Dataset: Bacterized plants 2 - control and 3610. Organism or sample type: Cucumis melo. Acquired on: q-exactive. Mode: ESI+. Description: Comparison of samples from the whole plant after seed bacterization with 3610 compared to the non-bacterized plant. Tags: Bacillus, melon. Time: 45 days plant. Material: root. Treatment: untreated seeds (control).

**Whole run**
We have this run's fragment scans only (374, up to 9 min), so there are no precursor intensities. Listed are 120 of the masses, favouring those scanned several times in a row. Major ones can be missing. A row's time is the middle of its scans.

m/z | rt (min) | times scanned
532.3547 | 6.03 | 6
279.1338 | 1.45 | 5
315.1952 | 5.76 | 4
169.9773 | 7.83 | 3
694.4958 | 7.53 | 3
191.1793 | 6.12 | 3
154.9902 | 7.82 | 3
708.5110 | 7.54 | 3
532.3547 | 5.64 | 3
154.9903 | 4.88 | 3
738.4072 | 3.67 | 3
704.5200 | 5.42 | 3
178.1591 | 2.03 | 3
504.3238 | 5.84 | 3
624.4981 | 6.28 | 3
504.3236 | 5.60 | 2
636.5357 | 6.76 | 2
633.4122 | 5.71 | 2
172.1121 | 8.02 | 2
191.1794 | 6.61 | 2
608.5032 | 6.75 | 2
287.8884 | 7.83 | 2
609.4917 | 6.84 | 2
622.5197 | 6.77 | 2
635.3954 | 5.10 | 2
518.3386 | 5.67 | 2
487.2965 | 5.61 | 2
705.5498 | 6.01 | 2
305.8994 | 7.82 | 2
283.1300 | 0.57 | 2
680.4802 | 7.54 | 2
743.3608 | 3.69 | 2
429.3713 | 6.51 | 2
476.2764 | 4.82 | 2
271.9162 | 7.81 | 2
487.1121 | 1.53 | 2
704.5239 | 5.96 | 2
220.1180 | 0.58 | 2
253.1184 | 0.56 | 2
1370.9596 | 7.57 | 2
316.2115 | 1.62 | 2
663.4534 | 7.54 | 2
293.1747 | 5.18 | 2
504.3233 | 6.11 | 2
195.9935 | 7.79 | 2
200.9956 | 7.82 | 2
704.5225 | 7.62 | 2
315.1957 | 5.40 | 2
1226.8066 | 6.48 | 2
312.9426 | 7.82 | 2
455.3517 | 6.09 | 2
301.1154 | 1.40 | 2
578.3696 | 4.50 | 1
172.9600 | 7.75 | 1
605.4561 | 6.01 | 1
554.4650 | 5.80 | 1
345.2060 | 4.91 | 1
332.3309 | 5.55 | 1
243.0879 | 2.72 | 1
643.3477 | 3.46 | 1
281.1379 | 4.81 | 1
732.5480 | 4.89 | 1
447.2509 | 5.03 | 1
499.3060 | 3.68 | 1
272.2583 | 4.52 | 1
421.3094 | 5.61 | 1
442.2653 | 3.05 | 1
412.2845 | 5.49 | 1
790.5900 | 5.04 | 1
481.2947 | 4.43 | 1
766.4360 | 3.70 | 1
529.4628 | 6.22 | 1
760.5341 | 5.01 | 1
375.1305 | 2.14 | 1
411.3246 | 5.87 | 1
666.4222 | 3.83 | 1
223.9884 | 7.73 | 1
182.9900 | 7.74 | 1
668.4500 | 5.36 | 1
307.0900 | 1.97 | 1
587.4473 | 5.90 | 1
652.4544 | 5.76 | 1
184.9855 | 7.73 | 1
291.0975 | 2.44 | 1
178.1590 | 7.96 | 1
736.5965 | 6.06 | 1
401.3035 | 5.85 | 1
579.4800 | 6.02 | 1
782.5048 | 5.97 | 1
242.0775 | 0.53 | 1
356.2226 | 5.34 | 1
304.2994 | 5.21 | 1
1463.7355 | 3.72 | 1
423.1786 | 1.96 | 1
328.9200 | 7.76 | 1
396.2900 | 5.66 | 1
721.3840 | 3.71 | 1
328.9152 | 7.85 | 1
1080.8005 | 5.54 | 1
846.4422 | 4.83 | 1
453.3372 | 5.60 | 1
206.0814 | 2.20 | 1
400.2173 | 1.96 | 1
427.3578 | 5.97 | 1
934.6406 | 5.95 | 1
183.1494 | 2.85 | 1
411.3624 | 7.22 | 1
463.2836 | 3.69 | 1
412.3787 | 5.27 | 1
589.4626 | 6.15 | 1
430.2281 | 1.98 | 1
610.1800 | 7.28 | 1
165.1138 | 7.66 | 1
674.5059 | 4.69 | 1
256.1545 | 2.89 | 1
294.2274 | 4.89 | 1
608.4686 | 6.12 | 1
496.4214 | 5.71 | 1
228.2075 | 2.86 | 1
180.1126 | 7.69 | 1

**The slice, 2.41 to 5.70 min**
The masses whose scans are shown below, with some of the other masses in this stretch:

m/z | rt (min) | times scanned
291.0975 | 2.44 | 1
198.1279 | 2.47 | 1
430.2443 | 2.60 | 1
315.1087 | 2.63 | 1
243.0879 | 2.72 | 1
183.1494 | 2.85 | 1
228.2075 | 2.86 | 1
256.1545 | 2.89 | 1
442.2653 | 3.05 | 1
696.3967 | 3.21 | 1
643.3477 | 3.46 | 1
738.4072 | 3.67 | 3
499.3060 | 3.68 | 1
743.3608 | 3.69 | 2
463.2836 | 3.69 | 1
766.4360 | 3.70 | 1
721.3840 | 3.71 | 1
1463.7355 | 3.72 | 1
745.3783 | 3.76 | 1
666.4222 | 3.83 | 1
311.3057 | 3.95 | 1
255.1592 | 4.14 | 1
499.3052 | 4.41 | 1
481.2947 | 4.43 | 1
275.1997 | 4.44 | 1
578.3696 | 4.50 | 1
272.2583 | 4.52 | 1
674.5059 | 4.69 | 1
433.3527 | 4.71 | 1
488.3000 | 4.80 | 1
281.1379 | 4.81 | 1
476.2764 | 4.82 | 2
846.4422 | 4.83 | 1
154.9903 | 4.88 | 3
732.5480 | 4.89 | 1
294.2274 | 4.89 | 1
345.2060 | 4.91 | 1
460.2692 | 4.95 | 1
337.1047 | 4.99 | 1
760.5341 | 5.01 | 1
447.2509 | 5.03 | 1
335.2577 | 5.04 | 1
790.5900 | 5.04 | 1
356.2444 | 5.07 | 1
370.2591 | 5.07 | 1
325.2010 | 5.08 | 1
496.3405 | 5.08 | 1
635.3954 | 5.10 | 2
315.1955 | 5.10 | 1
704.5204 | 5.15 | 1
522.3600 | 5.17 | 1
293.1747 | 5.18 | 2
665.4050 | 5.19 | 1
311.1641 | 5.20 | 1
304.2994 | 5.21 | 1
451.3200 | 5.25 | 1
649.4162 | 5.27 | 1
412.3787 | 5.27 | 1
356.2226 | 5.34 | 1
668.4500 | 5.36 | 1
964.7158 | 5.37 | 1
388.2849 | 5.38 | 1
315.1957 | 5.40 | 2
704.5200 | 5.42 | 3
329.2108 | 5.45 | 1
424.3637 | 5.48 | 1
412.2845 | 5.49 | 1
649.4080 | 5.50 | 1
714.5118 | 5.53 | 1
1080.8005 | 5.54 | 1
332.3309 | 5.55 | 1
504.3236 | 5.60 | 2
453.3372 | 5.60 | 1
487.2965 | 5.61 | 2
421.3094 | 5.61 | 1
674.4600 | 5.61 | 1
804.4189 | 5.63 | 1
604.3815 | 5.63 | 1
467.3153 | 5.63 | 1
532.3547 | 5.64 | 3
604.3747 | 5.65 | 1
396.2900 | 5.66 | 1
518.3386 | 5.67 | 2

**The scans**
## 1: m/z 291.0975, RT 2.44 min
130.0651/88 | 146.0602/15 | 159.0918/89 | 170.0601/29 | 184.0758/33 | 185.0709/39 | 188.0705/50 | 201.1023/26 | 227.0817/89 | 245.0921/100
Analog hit: 3-hydroxypropionyl tryptophan | O=C(CCO)NC(Cc1c[nH]c2ccccc12)C(=O)O | [M+H]+ | delta +13.9793 | +O -H2. Likely C14H14N2O5, observed as [M+H]+. The scaffold is a hypothesis.
Peak assignments:
  130.0651 = C9H8N+
  146.0602 = C9H8NO+
  159.0918 = C10H11N2+
  170.0601 = C11H8NO+
  184.0758 = C12H10NO+
  188.0705 = C11H10NO2+
  227.0817 = C13H11N2O2+
  245.0921 = C13H13N2O3+

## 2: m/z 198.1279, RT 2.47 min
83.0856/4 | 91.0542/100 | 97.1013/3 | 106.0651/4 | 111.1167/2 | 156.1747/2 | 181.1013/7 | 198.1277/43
Composition C14H16N+; not identified further. Likely class: Benzene and substituted derivatives.
Peak assignments:
  91.0542 = C7H7+
  181.1013 = C14H13+
  198.1277 = precursor

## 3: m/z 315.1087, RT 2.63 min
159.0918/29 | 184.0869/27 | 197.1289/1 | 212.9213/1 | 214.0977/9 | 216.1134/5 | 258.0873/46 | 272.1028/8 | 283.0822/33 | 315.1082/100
Likely formula C15H14N4O4 ([M+H]+, ion C15H15N4O4+). Likely class: Pteridines and derivatives.
Peak assignments:
  159.0918 = C10H11N2+
  184.0869 = C11H10N3+
  214.0977 = C12H12N3O+
  216.1134 = C12H14N3O+
  258.0873 = C13H12N3O3+
  272.1028 = C14H14N3O3+
  283.0822 = C14H11N4O3+
  315.1082 = precursor

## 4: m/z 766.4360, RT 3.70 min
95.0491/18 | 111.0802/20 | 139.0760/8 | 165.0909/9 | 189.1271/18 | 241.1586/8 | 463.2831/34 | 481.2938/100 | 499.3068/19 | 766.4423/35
Likely formula C40H60O13 ([M+NH4]+, ion C40H64NO13+). Likely class: Steroids and steroid derivatives.
Peak assignments:
  95.0491 = C6H7O+
  111.0802 = C7H11O+
  139.0760 = C8H11O2+
  165.0909 = C10H13O2+
  189.1271 = C13H17O+
  241.1586 = C17H21O+
  481.2938 = C30H41O5+
  499.3068 = C30H43O6+
  766.4423 = precursor

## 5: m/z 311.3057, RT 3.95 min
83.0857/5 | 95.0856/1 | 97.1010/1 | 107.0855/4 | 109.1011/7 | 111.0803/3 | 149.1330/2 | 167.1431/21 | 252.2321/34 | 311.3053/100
Composition C19H39N2O+; not identified further.
Peak assignments:
  83.0857 = C6H11+
  107.0855 = C8H11+
  109.1011 = C8H13+
  111.0803 = C7H11O+
  149.1330 = C11H17+
  167.1431 = C11H19O+
  252.2321 = C16H30NO+
  311.3053 = precursor

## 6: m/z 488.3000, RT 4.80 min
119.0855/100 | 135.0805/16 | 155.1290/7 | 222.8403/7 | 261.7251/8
Ion formula probably C28H42NO6+.
Peak assignments:
  119.0855 = C9H11+
  135.0805 = C9H11O+

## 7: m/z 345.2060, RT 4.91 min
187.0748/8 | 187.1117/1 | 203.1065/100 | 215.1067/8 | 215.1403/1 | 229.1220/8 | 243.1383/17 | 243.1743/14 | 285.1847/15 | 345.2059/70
Likely formula C21H28O4 ([M+H]+, ion C21H29O4+). Likely class: Prenol lipids.
Candidates for C21H28O4 [M+H]+, with the chance of each:
  0.13 COC(=O)C1(C)CCCC2(C)c3cc(O)c(C(C)C)cc3C(=O)CC12
  0.10 COC(=O)C1(C)CCCC2(C)c3cc(OC)c(C(C)=O)cc3CCC12
  0.05 COC(=O)C1(C)CCCC2(C)c3ccc(C(C)C)cc3OC(=O)CC12
  0.72 other
Peak assignments:
  187.0748 = C12H11O2+
  203.1065 = C13H15O2+
  215.1067 = C14H15O2+
  229.1220 = C15H17O2+
  243.1383 = C16H19O2+
  243.1743 = C17H23O+
  285.1847 = C19H25O2+
  345.2059 = precursor

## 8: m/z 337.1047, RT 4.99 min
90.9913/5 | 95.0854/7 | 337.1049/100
Likely Diethylene glycol dibenzoate, O=C(OCCOCCOC(=O)c1ccccc1)c1ccccc1 (C18H18O5, [M+Na]+). This ion alone may not settle the call.
Peak assignments:
  95.0854 = C7H11+
  337.1049 = precursor

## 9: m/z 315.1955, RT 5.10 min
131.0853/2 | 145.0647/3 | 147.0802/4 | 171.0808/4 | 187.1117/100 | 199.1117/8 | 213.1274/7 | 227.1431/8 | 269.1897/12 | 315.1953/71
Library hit: 1,4a-dimethyl-9-oxo-7-propan-2-yl-3,4,10,10a-tetrahydro-2H-phenanthrene-1-carboxylic acid; C20H26O3; [M+H]+; CC(C)c1ccc2c(c1)C(=O)CC1C(C)(C(=O)O)CCCC21C. Compound class: Prenol lipids.
Peak assignments:
  131.0853 = C10H11+
  145.0647 = C10H9O+
  147.0802 = C10H11O+
  171.0808 = C12H11O+
  187.1117 = C13H15O+
  199.1117 = C14H15O+
  213.1274 = C15H17O+
  227.1431 = C16H19O+
  269.1897 = C19H25O+
  315.1953 = precursor

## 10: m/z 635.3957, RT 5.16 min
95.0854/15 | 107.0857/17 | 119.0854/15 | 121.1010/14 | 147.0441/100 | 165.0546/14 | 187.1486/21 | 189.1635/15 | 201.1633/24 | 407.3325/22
Likely formula C39H54O7 ([M+H]+, ion C39H55O7+). Likely class: Prenol lipids.
Candidates for C39H54O7 [M+H]+, with the chance of each:
  0.17 3-O-trans-p-coumaroyltormentic acid, CC1CCC2(C(=O)O)CCC3(C)C(=CCC4C5(C)CC(O)C(OC(=O)C=Cc6ccc(O)cc6)C(C)(C)C5CCC43C)C2C1(C)O
  0.04 3-O-Coumaroylarjunolic acid, CC1(C)CCC2(C(=O)O)CCC3(C)C(=CCC4C5(C)CC(O)C(OC(=O)C=Cc6ccc(O)cc6)C(C)(CO)C5CCC43C)C2C1
  0.04 CC1(C)CCC2(C(=O)O)CCC3(C)C(=CCC4C5(C)CC(O)C(O)C(C)(COC(=O)C=Cc6ccc(O)cc6)C5CCC43C)C2C1
  0.03 3-O-Coumaroylasiatic acid, CC1CCC2(C(=O)O)CCC3(C)C(=CCC4C5(C)CC(O)C(OC(=O)C=Cc6ccc(O)cc6)C(C)(CO)C5CCC43C)C2C1C
  0.72 other
Peak assignments:
  95.0854 = C7H11+
  107.0857 = C8H11+
  119.0854 = C9H11+
  121.1010 = C9H13+
  147.0441 = C9H7O2+
  165.0546 = C9H9O3+
  187.1486 = C14H19+
  189.1635 = C14H21+
  201.1633 = C15H21+
  407.3325 = C29H43O+

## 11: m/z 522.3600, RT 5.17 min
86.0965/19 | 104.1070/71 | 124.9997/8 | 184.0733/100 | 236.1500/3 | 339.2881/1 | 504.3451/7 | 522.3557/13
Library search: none. No formula scored well. By mass alone: 104.1070 C5H14NO+, 86.0965 C5H12N+.

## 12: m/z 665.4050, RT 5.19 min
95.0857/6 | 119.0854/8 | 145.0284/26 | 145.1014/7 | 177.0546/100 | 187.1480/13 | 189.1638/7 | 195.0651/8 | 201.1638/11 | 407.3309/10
Likely formula C40H56O8 ([M+H]+, ion C40H57O8+). Likely class: Prenol lipids.
Candidates for C40H56O8 [M+H]+, with the chance of each:
  0.14 3-O-trans-Feruloyleuscaphic acid, COc1cc(C=CC(=O)OC2C(O)CC3(C)C(CCC4(C)C3CC=C3C5C(C(=O)O)(CCC(C)C5(C)O)CCC34C)C2(C)C)ccc1O
  0.03 COc1cc(C=CC(=O)OCC2(C)C(O)C(O)CC3(C)C2CCC2(C)C3CC=C3C4CC(C)(C)CCC4(C(=O)O)CCC32C)ccc1O (in silico)
  0.83 other
Peak assignments:
  95.0857 = C7H11+
  119.0854 = C9H11+
  145.0284 = C9H5O2+
  145.1014 = C11H13+
  177.0546 = C10H9O3+
  187.1480 = C14H19+
  189.1638 = C14H21+
  195.0651 = C10H11O4+
  201.1638 = C15H21+
  407.3309 = C29H43O+

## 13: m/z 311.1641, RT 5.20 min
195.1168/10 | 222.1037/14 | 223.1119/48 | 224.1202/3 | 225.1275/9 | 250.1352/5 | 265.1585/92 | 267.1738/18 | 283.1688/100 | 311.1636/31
Composition C20H23O3+; not identified further.
Peak assignments:
  195.1168 = C15H15+
  222.1037 = C16H14O+•
  223.1119 = C16H15O+
  225.1275 = C16H17O+
  265.1585 = C19H21O+
  267.1738 = C19H23O+
  283.1688 = C19H23O2+
  311.1636 = precursor

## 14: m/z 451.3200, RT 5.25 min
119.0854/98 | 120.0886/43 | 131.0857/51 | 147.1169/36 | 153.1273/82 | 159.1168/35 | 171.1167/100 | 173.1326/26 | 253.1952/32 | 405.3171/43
Composition C30H43O3+; not identified further. Likely class: Prenol lipids.
Peak assignments:
  119.0854 = C9H11+
  131.0857 = C10H11+
  147.1169 = C11H15+
  153.1273 = C10H17O+
  159.1168 = C12H15+
  171.1167 = C13H15+
  173.1326 = C13H17+
  253.1952 = C19H25+
  405.3171 = C29H41O+

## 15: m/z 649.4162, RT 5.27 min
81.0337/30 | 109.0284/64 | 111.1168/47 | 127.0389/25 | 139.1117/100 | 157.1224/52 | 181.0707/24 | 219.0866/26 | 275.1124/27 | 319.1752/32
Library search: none. Ranked ion formulas (unconfirmed): C33H61O12+ 0.50. By mass alone: 157.1224 C9H17O2+, 111.1168 C8H15+, 81.0337 C5H5O+.

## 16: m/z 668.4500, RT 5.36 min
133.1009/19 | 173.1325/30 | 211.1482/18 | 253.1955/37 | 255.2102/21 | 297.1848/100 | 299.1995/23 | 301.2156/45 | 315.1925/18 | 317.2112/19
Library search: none. Ranked ion formulas (unconfirmed): C33H67NO10P+ 0.32. By mass alone: 173.1325 C13H17+, 133.1009 C10H13+.

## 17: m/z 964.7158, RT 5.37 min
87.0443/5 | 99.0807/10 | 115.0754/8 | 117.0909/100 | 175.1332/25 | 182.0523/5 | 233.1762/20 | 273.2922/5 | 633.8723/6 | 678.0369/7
Composition C48H102NO17+; not identified further. Likely class: Organooxygen compounds.
Peak assignments:
  87.0443 = C4H7O2+
  99.0807 = C6H11O+
  115.0754 = C6H11O2+
  117.0909 = C6H13O2+
  175.1332 = C9H19O3+
  233.1762 = C15H23NO+•

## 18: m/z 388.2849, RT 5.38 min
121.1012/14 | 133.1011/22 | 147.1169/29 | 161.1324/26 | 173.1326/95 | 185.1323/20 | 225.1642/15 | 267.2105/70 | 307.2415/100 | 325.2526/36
Likely formula C24H34O3 ([M+NH4]+, ion C24H38NO3+).
Peak assignments:
  121.1012 = C9H13+
  133.1011 = C10H13+
  147.1169 = C11H15+
  161.1324 = C12H17+
  173.1326 = C13H17+
  185.1323 = C14H17+
  225.1642 = C17H21+
  267.2105 = C20H27+
  307.2415 = C23H31+
  325.2526 = C23H33O+

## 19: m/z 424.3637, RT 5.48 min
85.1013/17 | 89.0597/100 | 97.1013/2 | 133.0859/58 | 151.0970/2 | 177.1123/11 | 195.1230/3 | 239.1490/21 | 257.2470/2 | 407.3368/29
[M+NH4]+ of C22H46O6; probably Laureth-5, CCCCCCCCCCCCOCCOCCOCCOCCOCCO or a near isomer. Likely class: Organooxygen compounds.
Peak assignments:
  85.1013 = C6H13+
  239.1490 = C10H23O6+
  407.3368 = C22H47O6+

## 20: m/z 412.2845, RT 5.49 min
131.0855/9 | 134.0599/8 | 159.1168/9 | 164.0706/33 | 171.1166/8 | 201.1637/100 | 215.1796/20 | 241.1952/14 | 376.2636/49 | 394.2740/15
Composition C26H38NO3+; not identified further.
Peak assignments:
  131.0855 = C10H11+
  134.0599 = C8H8NO+
  159.1168 = C12H15+
  164.0706 = C9H10NO2+
  171.1166 = C13H15+
  201.1637 = C15H21+
  215.1796 = C16H23+
  241.1952 = C18H25+
  376.2636 = C26H34NO+
  394.2740 = C26H36NO2+

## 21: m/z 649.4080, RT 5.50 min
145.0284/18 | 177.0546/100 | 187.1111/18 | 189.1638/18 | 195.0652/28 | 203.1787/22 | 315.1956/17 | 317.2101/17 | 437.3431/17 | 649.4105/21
[M+H]+ of C40H56O7; a weak lead is Eucalyptolic acid, COc1cc(C=CC(=O)OC2C(O)CC3(C)C(CCC4(C)C3CC=C3C5CC(C)(C)CCC5(C(=O)O)CCC34C)C2(C)C)ccc1O or something close to it. Likely class: Prenol lipids.
Peak assignments:
  145.0284 = C9H5O2+
  177.0546 = C10H9O3+
  187.1111 = C13H15O+
  189.1638 = C14H21+
  195.0652 = C10H11O4+
  203.1787 = C15H23+
  315.1956 = C20H27O3+
  317.2101 = C20H29O3+
  437.3431 = C30H45O2+
  649.4105 = precursor

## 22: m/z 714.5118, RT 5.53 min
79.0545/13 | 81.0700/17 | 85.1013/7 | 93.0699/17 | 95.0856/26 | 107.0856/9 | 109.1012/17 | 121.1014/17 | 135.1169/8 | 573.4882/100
C39H72NO8P, [M+H]+: PE 34:3 or an isomer (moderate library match). Compound class: phosphatidylethanolamine.
Peak assignments:
  93.0699 = C7H9+
  95.0856 = C7H11+
  107.0856 = C8H11+
  109.1012 = C8H13+
  121.1014 = C9H13+
  135.1169 = C10H15+
  573.4882 = C37H65O4+

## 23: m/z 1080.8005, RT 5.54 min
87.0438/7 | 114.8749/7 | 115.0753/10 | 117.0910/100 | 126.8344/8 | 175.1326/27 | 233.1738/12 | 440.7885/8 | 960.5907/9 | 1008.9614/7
Likely formula C54H110O19 ([M+NH4]+, ion C54H114NO19+). Likely class: Organooxygen compounds.
Candidates for C54H110O19 [M+NH4]+, with the chance of each:
  0.45 CC(O)COC(C)COC(C)COC(C)COC(C)COC(C)COC(C)COC(C)COC(C)COC(C)COC(C)COC(C)COC(C)COC(C)COC(C)COC(C)COC(C)COC(C)CO
  0.55 other
Peak assignments:
  87.0438 = C4H7O2+
  115.0753 = C6H11O2+
  117.0910 = C6H13O2+
  175.1326 = C9H19O3+
  233.1738 = C12H25O4+

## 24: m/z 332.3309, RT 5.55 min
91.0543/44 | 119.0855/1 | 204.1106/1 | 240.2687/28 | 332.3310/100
[M]+ of C23H42N; a weak lead is Benzyl-dimethyl-tetradecylammonium, CCCCCCCCCCCCCC[N+](C)(C)Cc1ccccc1 or something close to it. Likely class: Benzene and substituted derivatives.
Peak assignments:
  91.0543 = C7H7+
  240.2687 = C16H34N+
  332.3310 = precursor

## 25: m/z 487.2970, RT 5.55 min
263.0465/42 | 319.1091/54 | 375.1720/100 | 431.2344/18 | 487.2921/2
Tentatively CC(C)(C)c1cc2c(c(C(C)(C)C)c1)OP(=O)(O)Oc1c(cc(C(C)(C)C)cc1C(C)(C)C)C2 (C29H43O4P, [M+H]+). Likely class: Organic phosphoric acids and derivatives.
Candidates for C29H43O4P [M+H]+, with the chance of each:
  0.54 CC(C)(C)c1cc2c(c(C(C)(C)C)c1)OP(=O)(O)Oc1c(cc(C(C)(C)C)cc1C(C)(C)C)C2
  0.04 CC(C)(C)c1ccc2c(C(C)(C)C)c1Cc1c(C(C)(C)C)ccc(c1C(C)(C)C)OP(=O)(O)O2
  0.04 COP1(=O)Oc2c(cc(C(C)(C)C)cc2C(C)(C)C)-c2cc(C(C)(C)C)cc(C(C)(C)C)c2O1
  0.04 CC(C)(C)c1cc2c(c(C(C)(C)C)c1)Cc1c(cc(C(C)(C)C)cc1C(C)(C)C)OP(=O)(O)O2
  0.34 other
Peak assignments:
  263.0465 = C13H12O4P+
  319.1091 = C17H20O4P+
  375.1720 = C21H28O4P+
  431.2344 = C25H36O4P+
  487.2921 = precursor

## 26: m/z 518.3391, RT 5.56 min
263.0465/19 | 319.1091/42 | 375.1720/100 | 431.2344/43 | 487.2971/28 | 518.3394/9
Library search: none. Ranked ion formulas (unconfirmed): C30H49NO4P+ 0.32. Losses from the precursor: CH5N to 487.2971.

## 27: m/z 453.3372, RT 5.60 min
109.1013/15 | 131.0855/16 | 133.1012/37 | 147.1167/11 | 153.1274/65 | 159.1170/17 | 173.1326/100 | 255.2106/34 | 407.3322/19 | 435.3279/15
Composition C30H45O3+; not identified further.
Peak assignments:
  109.1013 = C8H13+
  131.0855 = C10H11+
  133.1012 = C10H13+
  147.1167 = C11H15+
  153.1274 = C10H17O+
  159.1170 = C12H15+
  173.1326 = C13H17+
  255.2106 = C19H27+
  407.3322 = C29H43O+
  435.3279 = C30H43O2+

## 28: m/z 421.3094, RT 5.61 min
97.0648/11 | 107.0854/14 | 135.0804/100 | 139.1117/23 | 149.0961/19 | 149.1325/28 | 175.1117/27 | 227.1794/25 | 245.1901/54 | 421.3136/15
Ion formula probably C29H41O2+.
Peak assignments:
  97.0648 = C6H9O+
  107.0854 = C8H11+
  135.0804 = C9H11O+
  139.1117 = C9H15O+
  149.0961 = C10H13O+
  149.1325 = C11H17+
  175.1117 = C12H15O+
  227.1794 = C17H23+
  245.1901 = C17H25O+
  421.3136 = precursor

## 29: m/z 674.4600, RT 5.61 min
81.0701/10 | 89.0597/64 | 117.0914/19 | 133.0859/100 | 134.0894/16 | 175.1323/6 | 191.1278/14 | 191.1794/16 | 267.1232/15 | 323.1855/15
Tentatively CC(C)(C)c1cc(CCC(=O)OCC(CO)(CO)COC(=O)CCc2cc(C(C)(C)C)c(O)c(C(C)(C)C)c2)cc(C(C)(C)C)c1O (C39H60O8, [M+NH4]+). Likely class: Benzene and substituted derivatives. This scan alone may not settle the call.
Candidates for C39H60O8 [M+NH4]+, with the chance of each:
  0.68 CC(C)(C)c1cc(CCC(=O)OCC(CO)(CO)COC(=O)CCc2cc(C(C)(C)C)c(O)c(C(C)(C)C)c2)cc(C(C)(C)C)c1O
  0.32 other
Peak assignments:
  81.0701 = C6H9+
  117.0914 = C6H13O2+
  175.1323 = C9H19O3+
  191.1278 = C9H19O4+
  191.1794 = C14H23+
  267.1232 = C14H19O5+
  323.1855 = C18H27O5+

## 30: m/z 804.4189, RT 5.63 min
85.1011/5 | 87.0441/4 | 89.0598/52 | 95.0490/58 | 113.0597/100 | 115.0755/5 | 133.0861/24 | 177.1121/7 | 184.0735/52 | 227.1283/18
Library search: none. No formula scored well. By mass alone: 133.0861 C6H13O3+, 89.0598 C4H9O2+, 85.1011 C6H13+.

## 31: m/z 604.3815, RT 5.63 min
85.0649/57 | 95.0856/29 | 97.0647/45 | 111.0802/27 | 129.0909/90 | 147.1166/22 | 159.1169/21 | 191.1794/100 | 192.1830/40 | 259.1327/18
Tentatively Tetronomycin, C=C1OC(=O)C(C(=O)C(C)C2C(C)CCCC2C=C(CO)C2OC(C=CCC3CCC(C(C)OC)O3)CCC2C)=C1O (C34H50O8, [M+NH4]+).
Candidates for C34H50O8 [M+NH4]+, with the chance of each:
  0.62 Tetronomycin, C=C1OC(=O)C(C(=O)C(C)C2C(C)CCCC2C=C(CO)C2OC(C=CCC3CCC(C(C)OC)O3)CCC2C)=C1O
  0.38 other
Peak assignments:
  85.0649 = C5H9O+
  95.0856 = C7H11+
  97.0647 = C6H9O+
  111.0802 = C7H11O+
  129.0909 = C7H13O2+
  147.1166 = C11H15+
  159.1169 = C12H15+
  191.1794 = C14H23+
  259.1327 = C16H19O3+

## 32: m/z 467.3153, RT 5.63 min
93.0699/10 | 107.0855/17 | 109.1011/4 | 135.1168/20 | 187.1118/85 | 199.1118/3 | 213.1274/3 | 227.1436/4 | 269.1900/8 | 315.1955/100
Likely formula C30H42O4 ([M+H]+, ion C30H43O4+). Likely class: Prenol lipids.
Peak assignments:
  93.0699 = C7H9+
  107.0855 = C8H11+
  109.1011 = C8H13+
  135.1168 = C10H15+
  187.1118 = C13H15O+
  269.1900 = C19H25O+
  315.1955 = C20H27O3+

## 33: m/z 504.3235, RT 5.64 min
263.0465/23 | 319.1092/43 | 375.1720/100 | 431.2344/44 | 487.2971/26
Elutes with scan 25, and the two masses fit one molecule, C29H43O4P, as [M+H]+ there and [M+NH4]+ here. Tentatively CC(C)(C)c1cc2c(c(C(C)(C)C)c1)OP(=O)(O)Oc1c(cc(C(C)(C)C)cc1C(C)(C)C)C2 (C29H43O4P, [M+NH4]+).
Candidates for C29H43O4P [M+NH4]+, with the chance of each:
  0.63 CC(C)(C)c1cc2c(c(C(C)(C)C)c1)OP(=O)(O)Oc1c(cc(C(C)(C)C)cc1C(C)(C)C)C2
  0.37 other
Peak assignments:
  263.0465 = C13H12O4P+
  319.1092 = C17H20O4P+
  375.1720 = C21H28O4P+
  431.2344 = C25H36O4P+
  487.2971 = C29H44O4P+

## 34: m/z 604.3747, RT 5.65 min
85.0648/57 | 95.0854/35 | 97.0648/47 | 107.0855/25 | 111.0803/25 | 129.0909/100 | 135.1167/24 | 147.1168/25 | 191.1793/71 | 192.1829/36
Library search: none. No formula scored well. By mass alone: 147.1168 C11H15+, 135.1167 C10H15+, 107.0855 C8H11+, 95.0854 C7H11+.

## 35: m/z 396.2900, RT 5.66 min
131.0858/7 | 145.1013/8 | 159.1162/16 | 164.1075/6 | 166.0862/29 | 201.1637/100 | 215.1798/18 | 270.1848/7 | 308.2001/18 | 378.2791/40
Composition C26H38NO2+; not identified further. Likely class: Prenol lipids.
Candidates, with the chance of each:
  0.22 myceliothermophin E, CC=C(C)C1C(C)=CC2(C)CC(C)CCC2C1C(=O)C1=CC(=CC(C)C)NC1=O as [M+H]+
  0.13 CC=C(C)C1C(C)=CC2(C)CC(C)(O)CCC2C1C(=O)C1=CC(CC(C)C)NC1=O as [M+H-H2O]+ (in silico)
  0.65 other
Peak assignments:
  131.0858 = C10H11+
  145.1013 = C11H13+
  159.1162 = C12H15+
  164.1075 = C10H14NO+
  166.0862 = C9H12NO2+
  201.1637 = C15H21+
  215.1798 = C16H23+
  270.1848 = C18H24NO+
  308.2001 = C21H26NO+
  378.2791 = C26H36NO+

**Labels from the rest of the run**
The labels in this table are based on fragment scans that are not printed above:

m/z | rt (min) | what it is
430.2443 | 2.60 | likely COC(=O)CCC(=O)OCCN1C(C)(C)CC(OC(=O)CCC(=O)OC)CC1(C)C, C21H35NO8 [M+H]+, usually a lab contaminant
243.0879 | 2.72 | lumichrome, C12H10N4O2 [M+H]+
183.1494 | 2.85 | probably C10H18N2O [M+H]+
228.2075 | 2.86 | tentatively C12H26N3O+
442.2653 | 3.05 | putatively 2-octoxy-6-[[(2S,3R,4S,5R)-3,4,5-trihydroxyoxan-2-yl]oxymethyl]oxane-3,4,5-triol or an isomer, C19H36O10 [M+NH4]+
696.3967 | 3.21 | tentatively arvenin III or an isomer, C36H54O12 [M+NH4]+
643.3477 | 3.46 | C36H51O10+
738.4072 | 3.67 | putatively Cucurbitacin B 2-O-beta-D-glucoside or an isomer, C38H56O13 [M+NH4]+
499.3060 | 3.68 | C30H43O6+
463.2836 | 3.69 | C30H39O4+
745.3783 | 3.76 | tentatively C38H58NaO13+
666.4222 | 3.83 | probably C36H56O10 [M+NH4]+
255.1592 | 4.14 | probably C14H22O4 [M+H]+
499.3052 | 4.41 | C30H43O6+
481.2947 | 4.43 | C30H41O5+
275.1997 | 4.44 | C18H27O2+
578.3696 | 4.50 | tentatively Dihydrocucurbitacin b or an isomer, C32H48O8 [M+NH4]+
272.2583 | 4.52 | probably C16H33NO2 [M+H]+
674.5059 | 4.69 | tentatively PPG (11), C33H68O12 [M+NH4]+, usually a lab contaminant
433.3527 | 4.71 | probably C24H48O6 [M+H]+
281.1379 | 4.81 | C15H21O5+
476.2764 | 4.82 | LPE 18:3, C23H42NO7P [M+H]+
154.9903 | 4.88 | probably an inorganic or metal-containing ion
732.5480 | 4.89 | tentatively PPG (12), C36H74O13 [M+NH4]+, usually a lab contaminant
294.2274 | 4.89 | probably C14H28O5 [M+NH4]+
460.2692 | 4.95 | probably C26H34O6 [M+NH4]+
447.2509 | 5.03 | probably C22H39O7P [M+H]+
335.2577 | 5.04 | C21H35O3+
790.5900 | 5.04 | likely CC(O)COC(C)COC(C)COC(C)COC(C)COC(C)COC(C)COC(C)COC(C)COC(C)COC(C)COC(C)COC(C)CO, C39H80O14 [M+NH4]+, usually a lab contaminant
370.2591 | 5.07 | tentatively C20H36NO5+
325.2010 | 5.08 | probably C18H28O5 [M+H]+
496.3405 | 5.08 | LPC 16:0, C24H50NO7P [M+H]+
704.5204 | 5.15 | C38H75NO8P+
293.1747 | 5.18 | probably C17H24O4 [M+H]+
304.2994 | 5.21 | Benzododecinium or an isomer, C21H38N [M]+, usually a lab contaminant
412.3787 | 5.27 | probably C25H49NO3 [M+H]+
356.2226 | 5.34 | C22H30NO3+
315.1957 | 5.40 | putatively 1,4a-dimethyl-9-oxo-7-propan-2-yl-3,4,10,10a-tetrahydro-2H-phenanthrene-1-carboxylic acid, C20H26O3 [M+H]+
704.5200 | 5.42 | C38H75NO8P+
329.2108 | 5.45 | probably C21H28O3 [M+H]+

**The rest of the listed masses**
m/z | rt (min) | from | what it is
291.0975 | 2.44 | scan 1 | probably C14H14N2O5 [M+H]+
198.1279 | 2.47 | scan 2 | C14H16N+
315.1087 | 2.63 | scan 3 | probably C15H14N4O4 [M+H]+
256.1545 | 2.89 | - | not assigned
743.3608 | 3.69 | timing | probably [M+Na]+ of the molecule that gives 738.4072 (putatively Cucurbitacin B 2-O-beta-D-glucoside or an isomer)
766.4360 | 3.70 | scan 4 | probably C40H60O13 [M+NH4]+
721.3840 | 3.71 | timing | probably [M+H]+ of the molecule that gives 738.4072 (putatively Cucurbitacin B 2-O-beta-D-glucoside or an isomer)
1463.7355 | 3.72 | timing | probably [2M+Na]+ of the molecule that gives 738.4072 (putatively Cucurbitacin B 2-O-beta-D-glucoside or an isomer)
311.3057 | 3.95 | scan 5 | C19H39N2O+
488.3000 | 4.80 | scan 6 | tentatively C28H42NO6+
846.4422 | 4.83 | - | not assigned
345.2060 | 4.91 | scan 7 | probably C21H28O4 [M+H]+
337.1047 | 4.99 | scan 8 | likely Diethylene glycol dibenzoate, C18H18O5 [M+Na]+, usually a lab contaminant
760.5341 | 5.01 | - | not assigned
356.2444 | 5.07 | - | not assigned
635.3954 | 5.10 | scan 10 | probably C39H54O7 [M+H]+
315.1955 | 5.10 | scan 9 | putatively 1,4a-dimethyl-9-oxo-7-propan-2-yl-3,4,10,10a-tetrahydro-2H-phenanthrene-1-carboxylic acid, C20H26O3 [M+H]+
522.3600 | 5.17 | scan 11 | not assigned
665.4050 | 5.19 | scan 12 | probably C40H56O8 [M+H]+
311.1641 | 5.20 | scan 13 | C20H23O3+
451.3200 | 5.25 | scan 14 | C30H43O3+
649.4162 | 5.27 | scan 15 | not assigned
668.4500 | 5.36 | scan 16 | not assigned
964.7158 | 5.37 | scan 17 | C48H102NO17+
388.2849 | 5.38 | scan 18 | probably C24H34O3 [M+NH4]+
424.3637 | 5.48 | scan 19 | likely Laureth-5 or an isomer, C22H46O6 [M+NH4]+, usually a lab contaminant
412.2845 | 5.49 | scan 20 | C26H38NO3+
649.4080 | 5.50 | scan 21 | tentatively Eucalyptolic acid or an isomer, C40H56O7 [M+H]+
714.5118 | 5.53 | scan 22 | tentatively PE 34:3 or an isomer, C39H72NO8P [M+H]+
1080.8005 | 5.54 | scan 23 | probably C54H110O19 [M+NH4]+
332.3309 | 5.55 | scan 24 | tentatively Benzyl-dimethyl-tetradecylammonium or an isomer, C23H42N [M]+, usually a lab contaminant
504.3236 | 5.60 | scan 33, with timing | probably [M+NH4]+ of the molecule that gives 487.2965 (C29H43O4P), usually a lab contaminant
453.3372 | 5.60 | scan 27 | C30H45O3+
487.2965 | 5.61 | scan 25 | tentatively CC(C)(C)c1cc2c(c(C(C)(C)C)c1)OP(=O)(O)Oc1c(cc(C(C)(C)C)cc1C(C)(C)C)C2, C29H43O4P [M+H]+, usually a lab contaminant
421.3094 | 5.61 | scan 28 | tentatively C29H41O2+
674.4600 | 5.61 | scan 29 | tentatively CC(C)(C)c1cc(CCC(=O)OCC(CO)(CO)COC(=O)CCc2cc(C(C)(C)C)c(O)c(C(C)(C)C)c2)cc(C(C)(C)C)c1O, C39H60O8 [M+NH4]+, usually a lab contaminant
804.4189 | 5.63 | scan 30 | not assigned
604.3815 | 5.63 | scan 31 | tentatively Tetronomycin, C34H50O8 [M+NH4]+
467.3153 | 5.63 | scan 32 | probably C30H42O4 [M+H]+
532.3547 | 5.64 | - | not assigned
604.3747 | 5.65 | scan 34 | not assigned
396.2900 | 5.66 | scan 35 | C26H38NO2+
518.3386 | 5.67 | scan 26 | not assigned

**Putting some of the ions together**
- At 3.67 min, 4 masses probably come from one molecule, putatively Cucurbitacin B 2-O-beta-D-glucoside or an isomer (C38H56O13): 738.4072 [M+NH4]+, 721.3840 [M+H]+, 743.3608 [M+Na]+ and 1463.7355 [2M+Na]+.
- At 5.61 min, 2 masses probably come from one molecule, tentatively CC(C)(C)c1cc2c(c(C(C)(C)C)c1)OP(=O)(O)Oc1c(cc(C(C)(C)C)cc1C(C)(C)C)C2 (C29H43O4P), usually a lab contaminant: 487.2965 [M+H]+ and 504.3236 [M+NH4]+.